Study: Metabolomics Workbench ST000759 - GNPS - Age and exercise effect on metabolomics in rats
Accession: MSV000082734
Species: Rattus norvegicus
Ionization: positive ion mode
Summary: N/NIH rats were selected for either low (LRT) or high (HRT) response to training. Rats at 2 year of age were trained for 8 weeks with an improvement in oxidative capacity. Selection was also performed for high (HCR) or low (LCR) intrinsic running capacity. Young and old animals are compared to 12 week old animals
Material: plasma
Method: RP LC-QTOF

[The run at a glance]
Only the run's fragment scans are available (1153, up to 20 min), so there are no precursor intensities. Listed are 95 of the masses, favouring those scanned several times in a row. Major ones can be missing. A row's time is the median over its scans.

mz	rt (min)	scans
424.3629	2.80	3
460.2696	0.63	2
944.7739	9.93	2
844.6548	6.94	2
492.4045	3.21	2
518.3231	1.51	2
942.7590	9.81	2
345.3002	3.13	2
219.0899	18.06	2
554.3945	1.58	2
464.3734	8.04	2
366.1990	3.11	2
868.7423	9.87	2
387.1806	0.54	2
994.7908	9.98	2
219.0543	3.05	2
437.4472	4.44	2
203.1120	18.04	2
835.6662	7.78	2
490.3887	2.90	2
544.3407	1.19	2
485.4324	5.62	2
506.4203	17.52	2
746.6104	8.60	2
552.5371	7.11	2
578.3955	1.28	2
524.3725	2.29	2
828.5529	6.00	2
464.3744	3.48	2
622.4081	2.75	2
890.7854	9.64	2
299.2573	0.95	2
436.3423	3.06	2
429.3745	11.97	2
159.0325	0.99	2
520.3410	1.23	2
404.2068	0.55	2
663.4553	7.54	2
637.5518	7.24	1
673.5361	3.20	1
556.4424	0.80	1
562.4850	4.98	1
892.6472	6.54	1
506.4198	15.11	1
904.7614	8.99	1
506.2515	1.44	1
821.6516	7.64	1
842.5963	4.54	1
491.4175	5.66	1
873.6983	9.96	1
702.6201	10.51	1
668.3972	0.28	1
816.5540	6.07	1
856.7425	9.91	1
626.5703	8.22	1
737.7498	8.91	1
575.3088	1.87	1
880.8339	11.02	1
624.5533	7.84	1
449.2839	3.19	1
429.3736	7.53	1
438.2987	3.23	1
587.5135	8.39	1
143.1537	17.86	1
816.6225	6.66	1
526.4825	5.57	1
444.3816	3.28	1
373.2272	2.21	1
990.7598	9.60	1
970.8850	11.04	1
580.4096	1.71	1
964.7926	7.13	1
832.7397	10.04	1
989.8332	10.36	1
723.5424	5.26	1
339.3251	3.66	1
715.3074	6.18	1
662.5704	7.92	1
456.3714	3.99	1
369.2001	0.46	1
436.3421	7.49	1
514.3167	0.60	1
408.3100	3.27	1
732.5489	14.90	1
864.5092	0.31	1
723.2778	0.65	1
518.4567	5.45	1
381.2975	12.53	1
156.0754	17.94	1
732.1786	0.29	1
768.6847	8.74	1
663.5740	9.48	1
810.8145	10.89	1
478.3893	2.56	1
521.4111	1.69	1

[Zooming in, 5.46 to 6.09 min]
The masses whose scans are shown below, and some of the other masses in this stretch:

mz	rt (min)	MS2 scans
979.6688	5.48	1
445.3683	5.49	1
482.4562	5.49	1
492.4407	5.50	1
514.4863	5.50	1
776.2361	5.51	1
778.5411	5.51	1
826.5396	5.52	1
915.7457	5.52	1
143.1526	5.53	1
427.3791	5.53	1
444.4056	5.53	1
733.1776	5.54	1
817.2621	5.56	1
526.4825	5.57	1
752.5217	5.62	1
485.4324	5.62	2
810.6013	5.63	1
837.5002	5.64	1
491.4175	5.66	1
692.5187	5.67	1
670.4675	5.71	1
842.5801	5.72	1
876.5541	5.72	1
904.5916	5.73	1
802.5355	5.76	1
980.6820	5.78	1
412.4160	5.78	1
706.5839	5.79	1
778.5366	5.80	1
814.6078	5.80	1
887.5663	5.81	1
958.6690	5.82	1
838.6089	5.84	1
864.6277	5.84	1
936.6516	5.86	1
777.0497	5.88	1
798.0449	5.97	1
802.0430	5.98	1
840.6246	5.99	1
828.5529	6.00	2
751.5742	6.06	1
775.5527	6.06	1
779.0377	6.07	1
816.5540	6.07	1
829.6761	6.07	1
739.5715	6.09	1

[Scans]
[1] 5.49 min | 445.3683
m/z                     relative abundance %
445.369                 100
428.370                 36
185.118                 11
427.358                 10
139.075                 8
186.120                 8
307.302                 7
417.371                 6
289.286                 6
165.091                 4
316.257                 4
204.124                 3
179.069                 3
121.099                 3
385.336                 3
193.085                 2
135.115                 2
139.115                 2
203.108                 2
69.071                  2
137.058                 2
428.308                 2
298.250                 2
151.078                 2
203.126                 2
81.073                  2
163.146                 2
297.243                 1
Tentative composition C29H49O3+. Estimated probability 0.80.
Annotated peaks:
  445.369 C29H49O3+ precursor
  427.358 C29H47O2+ (H2O lost)
  417.371 C28H49O2+ (CO lost)
  307.302 C21H39O+
  289.286 C21H37+
  203.108 C13H15O2+
  193.085 C11H13O3+
  185.118 C10H17O3+
  179.069 C10H11O3+
  165.091 C10H13O2+
  139.075 C8H11O2+
  135.115 C10H15+
  69.071 C5H9+

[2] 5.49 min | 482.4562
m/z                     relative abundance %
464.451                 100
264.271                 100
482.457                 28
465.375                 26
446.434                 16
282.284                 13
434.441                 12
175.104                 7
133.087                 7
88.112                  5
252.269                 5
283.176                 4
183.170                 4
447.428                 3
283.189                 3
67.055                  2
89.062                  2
Losses from the precursor: 2 H2O to 446.434. By mass alone: 88.112 C5H14N+. Formula: undetermined. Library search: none.

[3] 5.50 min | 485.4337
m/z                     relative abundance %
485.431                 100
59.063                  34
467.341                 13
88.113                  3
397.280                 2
The ion is C28H57N2O4+. This ion alone may not settle the call.

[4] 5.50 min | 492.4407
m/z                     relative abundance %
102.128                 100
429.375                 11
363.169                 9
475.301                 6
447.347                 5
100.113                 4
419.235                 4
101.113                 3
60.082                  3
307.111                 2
Tentative composition C31H58NO3+. Estimated probability 0.78.
Annotated peaks:
  429.375 C29H49O2+

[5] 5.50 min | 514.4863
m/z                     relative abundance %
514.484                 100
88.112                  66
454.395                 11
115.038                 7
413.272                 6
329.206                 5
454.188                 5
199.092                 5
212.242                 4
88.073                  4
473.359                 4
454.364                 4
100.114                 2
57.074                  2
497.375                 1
By mass alone: 88.112 C5H14N+. Formula candidates: C31H64NO4+ 0.24. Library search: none.

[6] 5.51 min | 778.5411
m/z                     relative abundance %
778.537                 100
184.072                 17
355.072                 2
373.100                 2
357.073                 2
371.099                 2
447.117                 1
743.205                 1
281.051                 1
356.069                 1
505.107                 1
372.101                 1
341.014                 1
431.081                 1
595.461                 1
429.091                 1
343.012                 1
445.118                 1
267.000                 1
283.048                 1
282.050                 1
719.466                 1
Ion C44H77NO8P+, likely [M+H]+ of C44H76NO8P; structure open. Estimated probability 0.93.
Annotated peaks:
  778.537 C44H77NO8P+ precursor
  355.072 C19H16O5P+
  184.072 C5H15NO4P+

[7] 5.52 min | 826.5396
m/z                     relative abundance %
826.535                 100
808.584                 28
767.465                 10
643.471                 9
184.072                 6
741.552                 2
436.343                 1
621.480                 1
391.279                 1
The ion is C46H78NNaO8P+.

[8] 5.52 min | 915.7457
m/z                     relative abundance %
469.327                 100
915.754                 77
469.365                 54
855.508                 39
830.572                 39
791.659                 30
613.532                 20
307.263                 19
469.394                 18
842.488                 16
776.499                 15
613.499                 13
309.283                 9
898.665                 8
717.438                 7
Tentative composition C58H100NaO6+. This ion alone may not settle the call. Estimated probability 0.77.
Annotated peaks:
  791.659 C52H87O5+
  613.499 C41H66NaO2+
  469.327 C28H46NaO4+
  307.263 C20H35O2+

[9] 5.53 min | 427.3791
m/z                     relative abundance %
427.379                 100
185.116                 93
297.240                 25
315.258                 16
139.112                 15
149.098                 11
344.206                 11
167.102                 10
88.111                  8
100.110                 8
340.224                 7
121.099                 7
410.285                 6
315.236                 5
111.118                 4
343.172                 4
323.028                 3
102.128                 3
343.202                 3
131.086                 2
Ion C26H51O4+, likely [M+H]+ of C26H50O4; structure open. This scan alone may not settle the call. Estimated probability 0.92.
Ranked candidates for C26H50O4 [M+H]+:
  bis (2ethylhexyl) sebacate, CCCCC(CC)COC(=O)CCCCCCCCC(=O)OCC(CC)CCCC, p=0.06
  Dioctyl sebacate, CCCCCCCCOC(=O)CCCCCCCCC(=O)OCCCCCCCC, p=0.05
  not listed, p=0.89
Annotated peaks:
  427.379 C26H51O4+ precursor
  297.240 C18H33O3+
  185.116 C10H17O3+
  139.112 C9H15O+
  111.118 C8H15+

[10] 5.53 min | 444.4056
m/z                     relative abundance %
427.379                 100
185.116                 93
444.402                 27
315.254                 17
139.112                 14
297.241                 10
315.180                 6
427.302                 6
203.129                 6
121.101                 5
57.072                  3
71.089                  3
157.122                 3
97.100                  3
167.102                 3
Appears at about the same time as scan 9, and together they fit one molecule, C26H50O4, as [M+H]+ there and [M+NH4]+ here. That would make the ion C26H54NO4+.
Annotated peaks:
  444.402 C26H54NO4+ precursor
  427.379 C26H51O4+ (NH3 lost)
  315.254 C18H35O4+
  203.129 C10H19O4+
  185.116 C10H17O3+
  139.112 C9H15O+
  121.101 C9H13+

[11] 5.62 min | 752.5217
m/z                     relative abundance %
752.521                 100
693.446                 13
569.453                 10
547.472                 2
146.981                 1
Ion C40H76NNaO8P+, likely [M+Na]+ of C40H76NO8P; structure open. Estimated probability 0.98.
Annotated peaks:
  752.521 C40H76NNaO8P+ precursor
  693.446 C37H67NaO8P+ (C3H9N lost)
  146.981 C2H5NaO4P+

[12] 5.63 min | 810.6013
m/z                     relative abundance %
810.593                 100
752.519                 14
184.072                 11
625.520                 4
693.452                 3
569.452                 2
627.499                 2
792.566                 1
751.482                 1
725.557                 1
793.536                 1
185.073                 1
[M+H]+ of PC 38:4, C46H84NO8P (rule-based lipid annotation). Only the total of carbons and double bonds is known.
Annotated peaks:
  810.593 C46H85NO8P+ precursor
  752.519 C42H75NO8P+ (C4H10 lost)
  184.072 C5H15NO4P+

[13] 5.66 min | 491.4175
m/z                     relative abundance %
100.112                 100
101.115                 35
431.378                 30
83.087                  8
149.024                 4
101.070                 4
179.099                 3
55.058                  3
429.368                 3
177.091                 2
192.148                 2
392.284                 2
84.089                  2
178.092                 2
By mass alone: 100.112 C6H14N+, 83.087 C6H11+. Formula: undetermined. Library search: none.

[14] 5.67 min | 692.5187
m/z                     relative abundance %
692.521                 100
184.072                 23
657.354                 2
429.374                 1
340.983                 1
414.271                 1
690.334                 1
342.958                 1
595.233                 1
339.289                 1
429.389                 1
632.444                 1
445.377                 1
Tentatively the lipid PC 29:0 (C37H74NO8P, [M+H]+). This scan alone may not settle the call. Estimated probability 0.65.
Annotated peaks:
  692.521 C37H75NO8P+ precursor
  184.072 C5H15NO4P+

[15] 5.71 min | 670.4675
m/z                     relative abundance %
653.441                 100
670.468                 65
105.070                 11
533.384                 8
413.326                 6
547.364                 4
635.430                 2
[M+NH4]+ of C40H60O7; a weak lead is CCCCCCCCCCCCCCCCCC(=O)OCC(O)C1OC(c2ccc(C)cc2)OC2COC(c3ccc(C)cc3)OC21 or something close to it. Estimated probability 0.59.
Annotated peaks:
  670.468 C40H64NO7+ precursor
  653.441 C40H61O7+ (NH3 lost)
  547.364 C32H51O7+
  533.384 C32H53O6+
  413.326 C24H45O5+
  105.070 C8H9+

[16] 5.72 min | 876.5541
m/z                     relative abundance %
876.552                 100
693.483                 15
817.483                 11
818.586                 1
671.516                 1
Ion C50H80NNaO8P+, likely [M+Na]+ of C50H80NO8P; structure open. Estimated probability 0.91. Likely class: Glycerophospholipids.
Annotated peaks:
  876.552 C50H80NNaO8P+ precursor
  817.483 C47H71NaO8P+ (C3H9N lost)

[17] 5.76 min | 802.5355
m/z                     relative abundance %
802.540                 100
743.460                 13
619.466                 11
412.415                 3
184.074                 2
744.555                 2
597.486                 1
Likely the lipid PC 36:5 (C44H78NO8P, [M+Na]+). Estimated probability 0.84.
Annotated peaks:
  802.540 C44H78NNaO8P+ precursor
  743.460 C41H69NaO8P+ (C3H9N lost)
  412.415 C26H54NO2+

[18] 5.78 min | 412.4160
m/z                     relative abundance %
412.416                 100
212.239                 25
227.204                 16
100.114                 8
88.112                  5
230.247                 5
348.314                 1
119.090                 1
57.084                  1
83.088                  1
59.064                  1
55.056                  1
Tentative composition C26H54NO2+. The call may need more than this one scan. Estimated probability 0.59.
Ranked candidates for C26H53NO2 [M+H]+:
  N-dodecyl-N-(2-hydroxyethyl)dodecanamide, CCCCCCCCCCCCN(CCO)C(=O)CCCCCCCCCCC, p=0.10
  CCCCCCCCCCCCNCCOC(=O)CCCCCCCCCCC (in silico), p=0.03
  not listed, p=0.87
Annotated peaks:
  412.416 C26H54NO2+ precursor
  230.247 C14H32NO+
  212.239 C14H30N+
  88.112 C5H14N+

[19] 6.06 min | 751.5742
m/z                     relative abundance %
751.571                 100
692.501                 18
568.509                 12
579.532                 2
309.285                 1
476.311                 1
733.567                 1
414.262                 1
Ion C41H81N2NaO6P+, likely [M+Na]+ of C41H81N2O6P; structure open. Estimated probability 0.93. Likely class: Sphingolipids.
Annotated peaks:
  751.571 C41H81N2NaO6P+ precursor
  733.567 C41H79N2NaO5P+ (H2O lost)
  692.501 C38H72NNaO6P+ (C3H9N lost)

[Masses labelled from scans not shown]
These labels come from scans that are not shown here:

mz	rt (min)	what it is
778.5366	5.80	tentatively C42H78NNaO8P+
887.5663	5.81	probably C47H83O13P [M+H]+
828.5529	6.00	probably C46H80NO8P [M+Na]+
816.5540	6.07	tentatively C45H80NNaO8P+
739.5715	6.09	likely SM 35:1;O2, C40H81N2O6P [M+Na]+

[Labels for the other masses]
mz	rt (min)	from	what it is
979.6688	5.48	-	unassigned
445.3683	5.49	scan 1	tentatively C29H49O3+
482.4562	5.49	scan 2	unassigned
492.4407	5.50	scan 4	tentatively C31H58NO3+
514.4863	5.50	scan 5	unassigned
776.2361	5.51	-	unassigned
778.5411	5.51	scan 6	probably C44H76NO8P [M+H]+
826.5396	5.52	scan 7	probably C46H78NNaO8P+
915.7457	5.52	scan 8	tentatively C58H100NaO6+
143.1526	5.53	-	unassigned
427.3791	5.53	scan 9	probably C26H50O4 [M+H]+
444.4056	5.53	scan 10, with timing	probably [M+NH4]+ of the molecule that gives 427.3791 (C26H50O4)
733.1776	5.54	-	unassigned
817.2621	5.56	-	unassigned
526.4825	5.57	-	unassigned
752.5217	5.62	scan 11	probably C40H76NO8P [M+Na]+
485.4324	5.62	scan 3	probably C28H57N2O4+
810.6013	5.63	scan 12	PC 38:4, C46H84NO8P [M+H]+
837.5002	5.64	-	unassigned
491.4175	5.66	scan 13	unassigned
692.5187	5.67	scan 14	tentatively PC 29:0, C37H74NO8P [M+H]+
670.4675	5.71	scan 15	tentatively CCCCCCCCCCCCCCCCCC(=O)OCC(O)C1OC(c2ccc(C)cc2)OC2COC(c3ccc(C)cc3)OC21 or an isomer, C40H60O7 [M+NH4]+, usually a lab contaminant
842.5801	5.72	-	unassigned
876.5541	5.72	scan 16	probably C50H80NO8P [M+Na]+
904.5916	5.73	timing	probably [M+NH4]+ of the molecule that gives 887.5663 (C47H83O13P)
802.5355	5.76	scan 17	likely PC 36:5, C44H78NO8P [M+Na]+
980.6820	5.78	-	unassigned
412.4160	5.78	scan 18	tentatively C26H54NO2+
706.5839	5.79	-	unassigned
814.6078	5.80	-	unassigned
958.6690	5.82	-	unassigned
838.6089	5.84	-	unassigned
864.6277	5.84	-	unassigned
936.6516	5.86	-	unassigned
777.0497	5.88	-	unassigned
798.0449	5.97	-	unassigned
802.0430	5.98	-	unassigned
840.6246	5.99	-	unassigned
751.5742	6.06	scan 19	probably C41H81N2O6P [M+Na]+
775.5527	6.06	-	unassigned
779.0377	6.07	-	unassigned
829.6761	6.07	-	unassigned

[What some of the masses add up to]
- At 5.53 min, 2 masses probably come from one molecule, C26H50O4: 427.3791 [M+H]+ and 444.4056 [M+NH4]+.
- At 5.81 min, 2 masses probably come from one molecule, C47H83O13P: 887.5663 [M+H]+ and 904.5916 [M+NH4]+.